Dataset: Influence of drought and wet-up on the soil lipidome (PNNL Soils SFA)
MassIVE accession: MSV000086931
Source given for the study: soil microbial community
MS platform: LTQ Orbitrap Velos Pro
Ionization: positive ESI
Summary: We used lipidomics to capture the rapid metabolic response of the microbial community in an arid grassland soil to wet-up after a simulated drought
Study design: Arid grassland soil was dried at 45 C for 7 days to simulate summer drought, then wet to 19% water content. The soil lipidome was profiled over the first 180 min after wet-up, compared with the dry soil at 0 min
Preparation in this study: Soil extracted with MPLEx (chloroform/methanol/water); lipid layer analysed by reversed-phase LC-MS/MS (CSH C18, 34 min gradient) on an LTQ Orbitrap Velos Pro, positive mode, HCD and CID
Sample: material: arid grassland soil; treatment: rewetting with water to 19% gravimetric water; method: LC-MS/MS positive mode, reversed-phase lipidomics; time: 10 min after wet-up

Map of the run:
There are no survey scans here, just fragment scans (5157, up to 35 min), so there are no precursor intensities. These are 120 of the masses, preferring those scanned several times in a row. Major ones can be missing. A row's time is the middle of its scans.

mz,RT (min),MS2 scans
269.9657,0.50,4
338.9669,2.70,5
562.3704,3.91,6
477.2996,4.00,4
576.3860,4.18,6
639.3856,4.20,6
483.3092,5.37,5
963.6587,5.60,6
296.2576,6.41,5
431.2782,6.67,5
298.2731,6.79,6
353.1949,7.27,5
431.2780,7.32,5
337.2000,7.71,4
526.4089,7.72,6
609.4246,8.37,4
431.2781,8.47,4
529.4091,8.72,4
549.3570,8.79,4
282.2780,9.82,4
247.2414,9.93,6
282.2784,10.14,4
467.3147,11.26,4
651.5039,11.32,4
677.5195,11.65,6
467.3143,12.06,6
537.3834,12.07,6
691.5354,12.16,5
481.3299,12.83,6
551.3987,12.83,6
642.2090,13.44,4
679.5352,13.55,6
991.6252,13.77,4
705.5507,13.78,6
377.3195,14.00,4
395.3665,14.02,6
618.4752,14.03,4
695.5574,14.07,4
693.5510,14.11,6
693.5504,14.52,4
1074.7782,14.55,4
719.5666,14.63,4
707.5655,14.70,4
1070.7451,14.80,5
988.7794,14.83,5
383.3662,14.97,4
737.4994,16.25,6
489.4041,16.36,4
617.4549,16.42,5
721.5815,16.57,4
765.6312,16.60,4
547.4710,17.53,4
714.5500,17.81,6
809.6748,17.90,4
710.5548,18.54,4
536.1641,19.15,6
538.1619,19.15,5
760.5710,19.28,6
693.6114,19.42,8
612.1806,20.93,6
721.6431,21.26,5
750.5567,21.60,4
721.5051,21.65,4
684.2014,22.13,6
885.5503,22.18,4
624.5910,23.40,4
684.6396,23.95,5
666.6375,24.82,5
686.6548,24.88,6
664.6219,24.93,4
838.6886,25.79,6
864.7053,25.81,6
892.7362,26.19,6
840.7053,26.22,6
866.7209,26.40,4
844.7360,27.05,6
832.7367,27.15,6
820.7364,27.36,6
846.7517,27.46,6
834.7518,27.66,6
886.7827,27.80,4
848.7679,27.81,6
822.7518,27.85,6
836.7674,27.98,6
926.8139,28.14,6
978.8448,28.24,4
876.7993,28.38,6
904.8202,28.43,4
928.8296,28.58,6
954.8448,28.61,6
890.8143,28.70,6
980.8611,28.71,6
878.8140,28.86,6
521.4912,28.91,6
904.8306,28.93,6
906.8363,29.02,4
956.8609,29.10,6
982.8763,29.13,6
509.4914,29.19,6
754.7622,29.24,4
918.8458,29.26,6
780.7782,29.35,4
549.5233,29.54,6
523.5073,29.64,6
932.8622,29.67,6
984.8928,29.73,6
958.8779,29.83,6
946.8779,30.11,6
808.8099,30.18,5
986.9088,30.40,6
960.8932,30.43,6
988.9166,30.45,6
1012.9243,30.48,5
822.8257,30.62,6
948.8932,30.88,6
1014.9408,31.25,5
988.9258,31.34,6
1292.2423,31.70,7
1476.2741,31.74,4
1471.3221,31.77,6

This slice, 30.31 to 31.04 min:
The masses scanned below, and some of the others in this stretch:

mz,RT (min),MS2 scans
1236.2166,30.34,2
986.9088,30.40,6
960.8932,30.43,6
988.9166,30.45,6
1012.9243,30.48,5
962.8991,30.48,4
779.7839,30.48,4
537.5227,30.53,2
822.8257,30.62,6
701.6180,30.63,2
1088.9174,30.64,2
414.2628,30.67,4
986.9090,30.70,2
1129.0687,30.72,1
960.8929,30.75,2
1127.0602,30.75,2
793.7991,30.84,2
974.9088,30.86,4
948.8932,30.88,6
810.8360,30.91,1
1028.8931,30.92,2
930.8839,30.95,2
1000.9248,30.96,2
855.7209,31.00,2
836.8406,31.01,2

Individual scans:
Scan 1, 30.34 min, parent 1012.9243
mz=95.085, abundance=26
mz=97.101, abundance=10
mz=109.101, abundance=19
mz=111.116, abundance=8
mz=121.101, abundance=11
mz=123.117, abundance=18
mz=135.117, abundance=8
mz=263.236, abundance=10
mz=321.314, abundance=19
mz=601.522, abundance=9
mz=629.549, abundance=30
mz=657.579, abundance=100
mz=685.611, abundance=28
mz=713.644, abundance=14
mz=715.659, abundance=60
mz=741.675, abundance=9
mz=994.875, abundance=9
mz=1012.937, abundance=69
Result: triacylglycerol; TG 62:4; C65H118O6; [M+NH4]+.
Peak formulas, by exact mass:
- 741.675 C49H89O4+
- 715.659 C47H87O4+
- 713.644 C47H85O4+
- 685.611 C45H81O4+
- 657.579 C43H77O4+
- 629.549 C41H73O4+
- 321.314 C22H41O+
- 263.236 C18H31O+
- 135.117 C10H15+
- 123.117 C9H15+
- 121.101 C9H13+
- 111.116 C8H15+
- 109.101 C8H13+
- 97.101 C7H13+
- 95.085 C7H11+

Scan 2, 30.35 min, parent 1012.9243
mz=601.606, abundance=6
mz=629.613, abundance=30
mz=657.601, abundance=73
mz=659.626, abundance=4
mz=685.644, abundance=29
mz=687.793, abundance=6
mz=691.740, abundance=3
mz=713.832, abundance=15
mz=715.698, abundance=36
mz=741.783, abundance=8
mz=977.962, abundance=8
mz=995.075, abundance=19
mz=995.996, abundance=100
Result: Best ion formula, uncertain: C65H122NO6+.

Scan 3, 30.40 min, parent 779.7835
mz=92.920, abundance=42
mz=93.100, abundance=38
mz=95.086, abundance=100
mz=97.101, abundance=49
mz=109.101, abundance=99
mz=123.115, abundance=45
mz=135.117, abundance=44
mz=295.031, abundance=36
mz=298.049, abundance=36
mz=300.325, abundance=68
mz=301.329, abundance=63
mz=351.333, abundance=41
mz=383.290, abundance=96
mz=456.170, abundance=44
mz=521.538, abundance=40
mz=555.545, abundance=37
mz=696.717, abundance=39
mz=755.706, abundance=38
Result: Best ion formula, uncertain: C51H103O4+. This scan alone may not settle the call.

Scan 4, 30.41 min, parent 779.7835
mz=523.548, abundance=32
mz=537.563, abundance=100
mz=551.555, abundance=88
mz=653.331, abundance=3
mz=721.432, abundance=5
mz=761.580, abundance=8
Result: Best ion formula, uncertain: C51H103O4+. This scan alone may not settle the call.

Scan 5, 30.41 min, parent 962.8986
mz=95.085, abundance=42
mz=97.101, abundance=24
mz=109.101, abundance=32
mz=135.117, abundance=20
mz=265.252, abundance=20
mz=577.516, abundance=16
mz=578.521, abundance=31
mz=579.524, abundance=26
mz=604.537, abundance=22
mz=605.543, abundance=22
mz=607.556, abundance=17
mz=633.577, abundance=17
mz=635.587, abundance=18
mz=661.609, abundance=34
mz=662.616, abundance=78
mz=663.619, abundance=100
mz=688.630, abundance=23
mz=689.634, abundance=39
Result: Best ion formula, uncertain: C61H118NO6+. The selected precursor is its M+2 isotope peak.

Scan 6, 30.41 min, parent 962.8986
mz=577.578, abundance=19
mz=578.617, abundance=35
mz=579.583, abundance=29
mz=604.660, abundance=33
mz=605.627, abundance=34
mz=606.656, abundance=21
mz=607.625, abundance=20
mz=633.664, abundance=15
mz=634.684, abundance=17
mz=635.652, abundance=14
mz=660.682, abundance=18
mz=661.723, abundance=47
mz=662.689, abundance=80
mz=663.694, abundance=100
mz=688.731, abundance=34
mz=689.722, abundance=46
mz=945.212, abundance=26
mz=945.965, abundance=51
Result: Best ion formula, uncertain: C61H118NO6+. The selected precursor is its M+2 isotope peak.

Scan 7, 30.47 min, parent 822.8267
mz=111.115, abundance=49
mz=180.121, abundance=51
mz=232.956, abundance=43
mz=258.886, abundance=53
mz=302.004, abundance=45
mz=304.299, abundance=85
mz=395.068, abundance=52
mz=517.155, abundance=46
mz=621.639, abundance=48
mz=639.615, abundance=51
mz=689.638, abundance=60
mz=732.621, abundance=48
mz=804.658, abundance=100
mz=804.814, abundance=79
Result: Best ion formula, uncertain: C53H108NO4+. This scan alone may not settle the call.

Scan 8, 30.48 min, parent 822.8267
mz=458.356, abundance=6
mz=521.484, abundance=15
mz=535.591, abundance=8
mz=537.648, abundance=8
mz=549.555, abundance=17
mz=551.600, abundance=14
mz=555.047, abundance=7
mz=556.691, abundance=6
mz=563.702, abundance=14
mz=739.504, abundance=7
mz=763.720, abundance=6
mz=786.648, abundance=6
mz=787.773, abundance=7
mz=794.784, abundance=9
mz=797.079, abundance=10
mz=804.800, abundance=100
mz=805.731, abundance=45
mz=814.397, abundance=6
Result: Best ion formula, uncertain: C53H108NO4+. This scan alone may not settle the call.

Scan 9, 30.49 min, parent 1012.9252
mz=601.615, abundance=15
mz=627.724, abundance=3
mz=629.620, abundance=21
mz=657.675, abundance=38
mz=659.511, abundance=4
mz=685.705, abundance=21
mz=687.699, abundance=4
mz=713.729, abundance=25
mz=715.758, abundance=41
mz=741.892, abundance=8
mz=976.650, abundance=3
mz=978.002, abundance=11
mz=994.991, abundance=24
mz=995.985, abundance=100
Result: Best ion formula, uncertain: C65H122NO6+.

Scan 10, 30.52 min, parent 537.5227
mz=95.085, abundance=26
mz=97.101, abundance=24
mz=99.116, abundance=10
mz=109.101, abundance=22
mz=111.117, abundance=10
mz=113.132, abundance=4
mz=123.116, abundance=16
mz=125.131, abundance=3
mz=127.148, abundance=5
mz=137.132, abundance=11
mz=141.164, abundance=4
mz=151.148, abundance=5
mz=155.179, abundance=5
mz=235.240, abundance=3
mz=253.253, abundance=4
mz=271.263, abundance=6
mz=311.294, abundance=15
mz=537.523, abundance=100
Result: Candidate ion formulas, none certain: C35H69O3+, score 0.83. The first would be C35H68O3 as [M+H]+. Assuming C35H69O3+: fragments: 311.294 C20H39O2+, 271.263 C17H35O2+, 253.253 C17H33O+, 155.179 C11H23+, 151.148 C11H19+, 141.164 C10H21+, 137.132 C10H17+, 127.148 C9H19+, 125.131 C9H17+, 123.116 C9H15+, 113.132 C8H17+, 111.117 C8H15+, 109.101 C8H13+, 99.116 C7H15+, 97.101 C7H13+, 95.085 C7H11+.

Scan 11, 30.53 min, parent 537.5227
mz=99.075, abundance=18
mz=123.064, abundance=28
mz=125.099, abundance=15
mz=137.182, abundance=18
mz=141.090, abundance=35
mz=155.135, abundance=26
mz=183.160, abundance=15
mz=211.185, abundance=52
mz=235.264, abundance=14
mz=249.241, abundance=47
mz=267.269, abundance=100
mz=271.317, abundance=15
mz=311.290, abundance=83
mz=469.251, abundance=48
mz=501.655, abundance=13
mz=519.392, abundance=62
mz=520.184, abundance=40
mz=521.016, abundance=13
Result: Best ion formula, uncertain: C35H69O3+.

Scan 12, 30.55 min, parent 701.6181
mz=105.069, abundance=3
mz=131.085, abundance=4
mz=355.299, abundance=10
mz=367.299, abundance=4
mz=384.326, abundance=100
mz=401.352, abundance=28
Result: Tentatively CCCCCCC(O)CCCCCCCCCCC(=O)NCc1cccc(CNC(=O)CCCCCCCCCCC(O)CCCCCC)c1 or a related isomer (C44H80N2O4, [M+H]+).
Peak formulas, by exact mass:
- 401.352 C26H45N2O+
- 384.326 C26H42NO+
- 355.299 C25H39O+

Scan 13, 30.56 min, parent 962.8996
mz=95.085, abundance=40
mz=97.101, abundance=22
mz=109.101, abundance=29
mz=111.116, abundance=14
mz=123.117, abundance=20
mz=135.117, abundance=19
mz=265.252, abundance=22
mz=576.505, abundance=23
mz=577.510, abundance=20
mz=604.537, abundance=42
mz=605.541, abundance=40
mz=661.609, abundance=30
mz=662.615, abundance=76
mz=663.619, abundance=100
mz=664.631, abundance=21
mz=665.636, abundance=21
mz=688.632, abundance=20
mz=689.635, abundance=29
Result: Best ion formula, uncertain: C61H118NO6+. The selected precursor is its M+2 isotope peak.

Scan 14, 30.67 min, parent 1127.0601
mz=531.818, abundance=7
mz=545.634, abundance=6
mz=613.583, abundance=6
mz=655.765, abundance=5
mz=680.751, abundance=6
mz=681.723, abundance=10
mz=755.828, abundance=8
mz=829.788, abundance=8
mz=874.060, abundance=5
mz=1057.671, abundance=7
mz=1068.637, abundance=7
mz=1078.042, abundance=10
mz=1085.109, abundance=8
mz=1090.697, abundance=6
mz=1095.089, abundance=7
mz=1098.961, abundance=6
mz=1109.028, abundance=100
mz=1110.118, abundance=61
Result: Best ion formula, uncertain: C73H140NO6+.
Peak formulas, by exact mass:
- 1109.028 C73H136O6+•
- 681.723 C49H93+

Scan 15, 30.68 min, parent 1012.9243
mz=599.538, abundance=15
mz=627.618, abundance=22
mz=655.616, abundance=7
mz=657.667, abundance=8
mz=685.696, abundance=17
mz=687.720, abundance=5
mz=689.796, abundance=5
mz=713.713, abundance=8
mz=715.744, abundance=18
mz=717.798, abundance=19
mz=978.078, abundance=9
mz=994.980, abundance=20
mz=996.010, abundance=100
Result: Best ion formula, uncertain: C65H122NO6+.

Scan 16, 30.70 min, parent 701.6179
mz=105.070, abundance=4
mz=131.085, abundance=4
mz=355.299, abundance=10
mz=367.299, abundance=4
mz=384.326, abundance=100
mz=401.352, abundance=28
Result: Tentatively CCCCCCC(O)CCCCCCCCCCC(=O)NCc1cccc(CNC(=O)CCCCCCCCCCC(O)CCCCCC)c1 or a related isomer (C44H80N2O4, [M+H]+).
Peak formulas, by exact mass:
- 401.352 C26H45N2O+
- 384.326 C26H42NO+
- 355.299 C25H39O+

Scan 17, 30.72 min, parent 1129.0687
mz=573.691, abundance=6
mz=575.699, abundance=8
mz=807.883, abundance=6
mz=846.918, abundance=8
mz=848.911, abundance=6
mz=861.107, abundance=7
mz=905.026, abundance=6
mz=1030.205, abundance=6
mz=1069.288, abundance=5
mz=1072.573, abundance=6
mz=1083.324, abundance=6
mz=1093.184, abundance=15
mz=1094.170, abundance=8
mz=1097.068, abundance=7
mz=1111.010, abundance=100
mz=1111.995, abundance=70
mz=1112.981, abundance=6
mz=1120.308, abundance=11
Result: Best ion formula, uncertain: C73H140NO6+. The selected precursor is its M+2 isotope peak.

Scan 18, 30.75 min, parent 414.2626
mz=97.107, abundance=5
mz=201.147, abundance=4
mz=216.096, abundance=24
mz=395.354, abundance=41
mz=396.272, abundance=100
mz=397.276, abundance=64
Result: Ion formula C25H36NO4+; adduct and structure open. This scan alone may not settle the call. Much of the strong signal is not assigned to this ion.

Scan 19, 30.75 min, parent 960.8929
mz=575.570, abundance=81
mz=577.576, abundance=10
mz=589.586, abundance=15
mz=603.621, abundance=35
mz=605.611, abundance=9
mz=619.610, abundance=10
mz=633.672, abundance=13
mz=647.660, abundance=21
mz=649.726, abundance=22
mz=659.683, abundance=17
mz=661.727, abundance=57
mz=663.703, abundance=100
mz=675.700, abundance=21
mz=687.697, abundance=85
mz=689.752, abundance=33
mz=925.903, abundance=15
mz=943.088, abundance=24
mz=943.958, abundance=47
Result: Best ion formula, uncertain: C61H118NO6+.

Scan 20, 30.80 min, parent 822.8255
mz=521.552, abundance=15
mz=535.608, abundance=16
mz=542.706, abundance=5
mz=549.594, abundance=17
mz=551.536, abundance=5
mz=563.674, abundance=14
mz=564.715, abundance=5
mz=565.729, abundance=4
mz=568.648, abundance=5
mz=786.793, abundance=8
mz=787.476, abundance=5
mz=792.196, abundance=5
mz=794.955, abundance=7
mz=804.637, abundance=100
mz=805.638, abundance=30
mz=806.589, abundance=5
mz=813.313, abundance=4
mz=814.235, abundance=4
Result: Best ion formula, uncertain: C53H108NO4+. This scan alone may not settle the call.

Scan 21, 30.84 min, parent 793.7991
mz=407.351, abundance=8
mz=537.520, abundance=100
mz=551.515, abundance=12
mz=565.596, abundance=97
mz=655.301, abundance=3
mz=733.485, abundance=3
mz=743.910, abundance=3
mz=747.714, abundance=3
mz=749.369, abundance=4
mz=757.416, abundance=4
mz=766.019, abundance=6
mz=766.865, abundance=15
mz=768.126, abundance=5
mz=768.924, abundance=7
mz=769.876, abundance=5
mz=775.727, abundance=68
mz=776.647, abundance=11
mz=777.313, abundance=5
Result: Best ion formula, uncertain: C52H105O4+.

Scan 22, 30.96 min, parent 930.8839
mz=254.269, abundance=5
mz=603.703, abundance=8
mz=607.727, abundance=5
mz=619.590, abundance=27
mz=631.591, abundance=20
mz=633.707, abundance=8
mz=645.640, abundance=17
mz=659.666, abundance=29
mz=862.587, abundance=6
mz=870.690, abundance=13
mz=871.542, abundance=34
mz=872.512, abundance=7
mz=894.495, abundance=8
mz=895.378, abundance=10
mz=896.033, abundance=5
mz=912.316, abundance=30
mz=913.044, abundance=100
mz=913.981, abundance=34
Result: Best ion formula, uncertain: C60H116NO5+. This scan alone may not settle the call.

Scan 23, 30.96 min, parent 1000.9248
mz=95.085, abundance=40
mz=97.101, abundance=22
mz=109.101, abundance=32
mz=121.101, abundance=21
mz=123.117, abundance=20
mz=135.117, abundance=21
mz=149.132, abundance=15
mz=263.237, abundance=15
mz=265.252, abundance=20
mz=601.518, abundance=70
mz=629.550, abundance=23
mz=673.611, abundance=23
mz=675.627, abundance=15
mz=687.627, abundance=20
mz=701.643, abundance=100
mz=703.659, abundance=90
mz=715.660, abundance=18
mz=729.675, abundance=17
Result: [M+NH4]+ of TG 61:3, C64H118O6 (rule-based lipid annotation).
Peak formulas, by exact mass:
- 729.675 C48H89O4+
- 715.660 C47H87O4+
- 703.659 C46H87O4+
- 701.643 C46H85O4+
- 687.627 C45H83O4+
- 675.627 C44H83O4+
- 673.611 C44H81O4+
- 629.550 C41H73O4+
- 601.518 C39H69O4+
- 265.252 C18H33O+
- 263.237 C18H31O+
- 149.132 C11H17+
- 135.117 C10H15+
- 123.117 C9H15+
- 121.101 C9H13+
- 109.101 C8H13+
- 97.101 C7H13+
- 95.085 C7H11+

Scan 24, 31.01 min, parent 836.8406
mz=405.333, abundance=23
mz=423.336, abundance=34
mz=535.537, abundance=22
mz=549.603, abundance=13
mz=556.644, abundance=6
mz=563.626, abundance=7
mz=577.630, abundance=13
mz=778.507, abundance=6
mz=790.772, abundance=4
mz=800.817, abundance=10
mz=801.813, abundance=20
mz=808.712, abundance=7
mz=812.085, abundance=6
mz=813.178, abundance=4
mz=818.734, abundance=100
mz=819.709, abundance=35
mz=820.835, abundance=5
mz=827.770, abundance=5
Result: Best ion formula, uncertain: C54H110NO4+. This scan alone may not settle the call.

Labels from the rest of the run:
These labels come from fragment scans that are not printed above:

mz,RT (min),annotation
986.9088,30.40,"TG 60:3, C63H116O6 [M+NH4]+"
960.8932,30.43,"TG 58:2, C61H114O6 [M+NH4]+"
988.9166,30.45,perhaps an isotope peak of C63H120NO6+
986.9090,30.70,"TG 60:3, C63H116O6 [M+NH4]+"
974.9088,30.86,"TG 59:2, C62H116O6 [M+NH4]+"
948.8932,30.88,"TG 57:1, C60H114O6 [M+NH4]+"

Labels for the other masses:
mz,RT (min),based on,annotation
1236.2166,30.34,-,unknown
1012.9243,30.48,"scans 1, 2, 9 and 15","TG 62:4, C65H118O6 [M+NH4]+"
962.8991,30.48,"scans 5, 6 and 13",perhaps an isotope peak of C61H118NO6+
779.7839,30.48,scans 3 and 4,tentatively C51H103O4+
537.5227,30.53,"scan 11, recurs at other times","tentatively C35H69O3+ (perhaps background, or a peak's tail)"
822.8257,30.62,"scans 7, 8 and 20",tentatively C53H108NO4+
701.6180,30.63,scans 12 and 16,"tentatively CCCCCCC(O)CCCCCCCCCCC(=O)NCc1cccc(CNC(=O)CCCCCCCCCCC(O)CCCCCC)c1 or an isomer, C44H80N2O4 [M+H]+, usually a lab contaminant"
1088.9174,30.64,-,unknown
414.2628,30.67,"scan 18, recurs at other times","probably C25H36NO4+ (the spectrum may be mixed) (perhaps background, or a peak's tail)"
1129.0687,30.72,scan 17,perhaps an isotope peak of C73H140NO6+
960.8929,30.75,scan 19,tentatively C61H118NO6+
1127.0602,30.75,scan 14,tentatively C73H140NO6+
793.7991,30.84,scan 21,tentatively C52H105O4+
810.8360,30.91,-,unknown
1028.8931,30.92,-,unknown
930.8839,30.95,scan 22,tentatively C60H116NO5+
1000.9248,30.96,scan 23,"TG 61:3, C64H118O6 [M+NH4]+"
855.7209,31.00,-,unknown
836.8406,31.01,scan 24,tentatively C54H110NO4+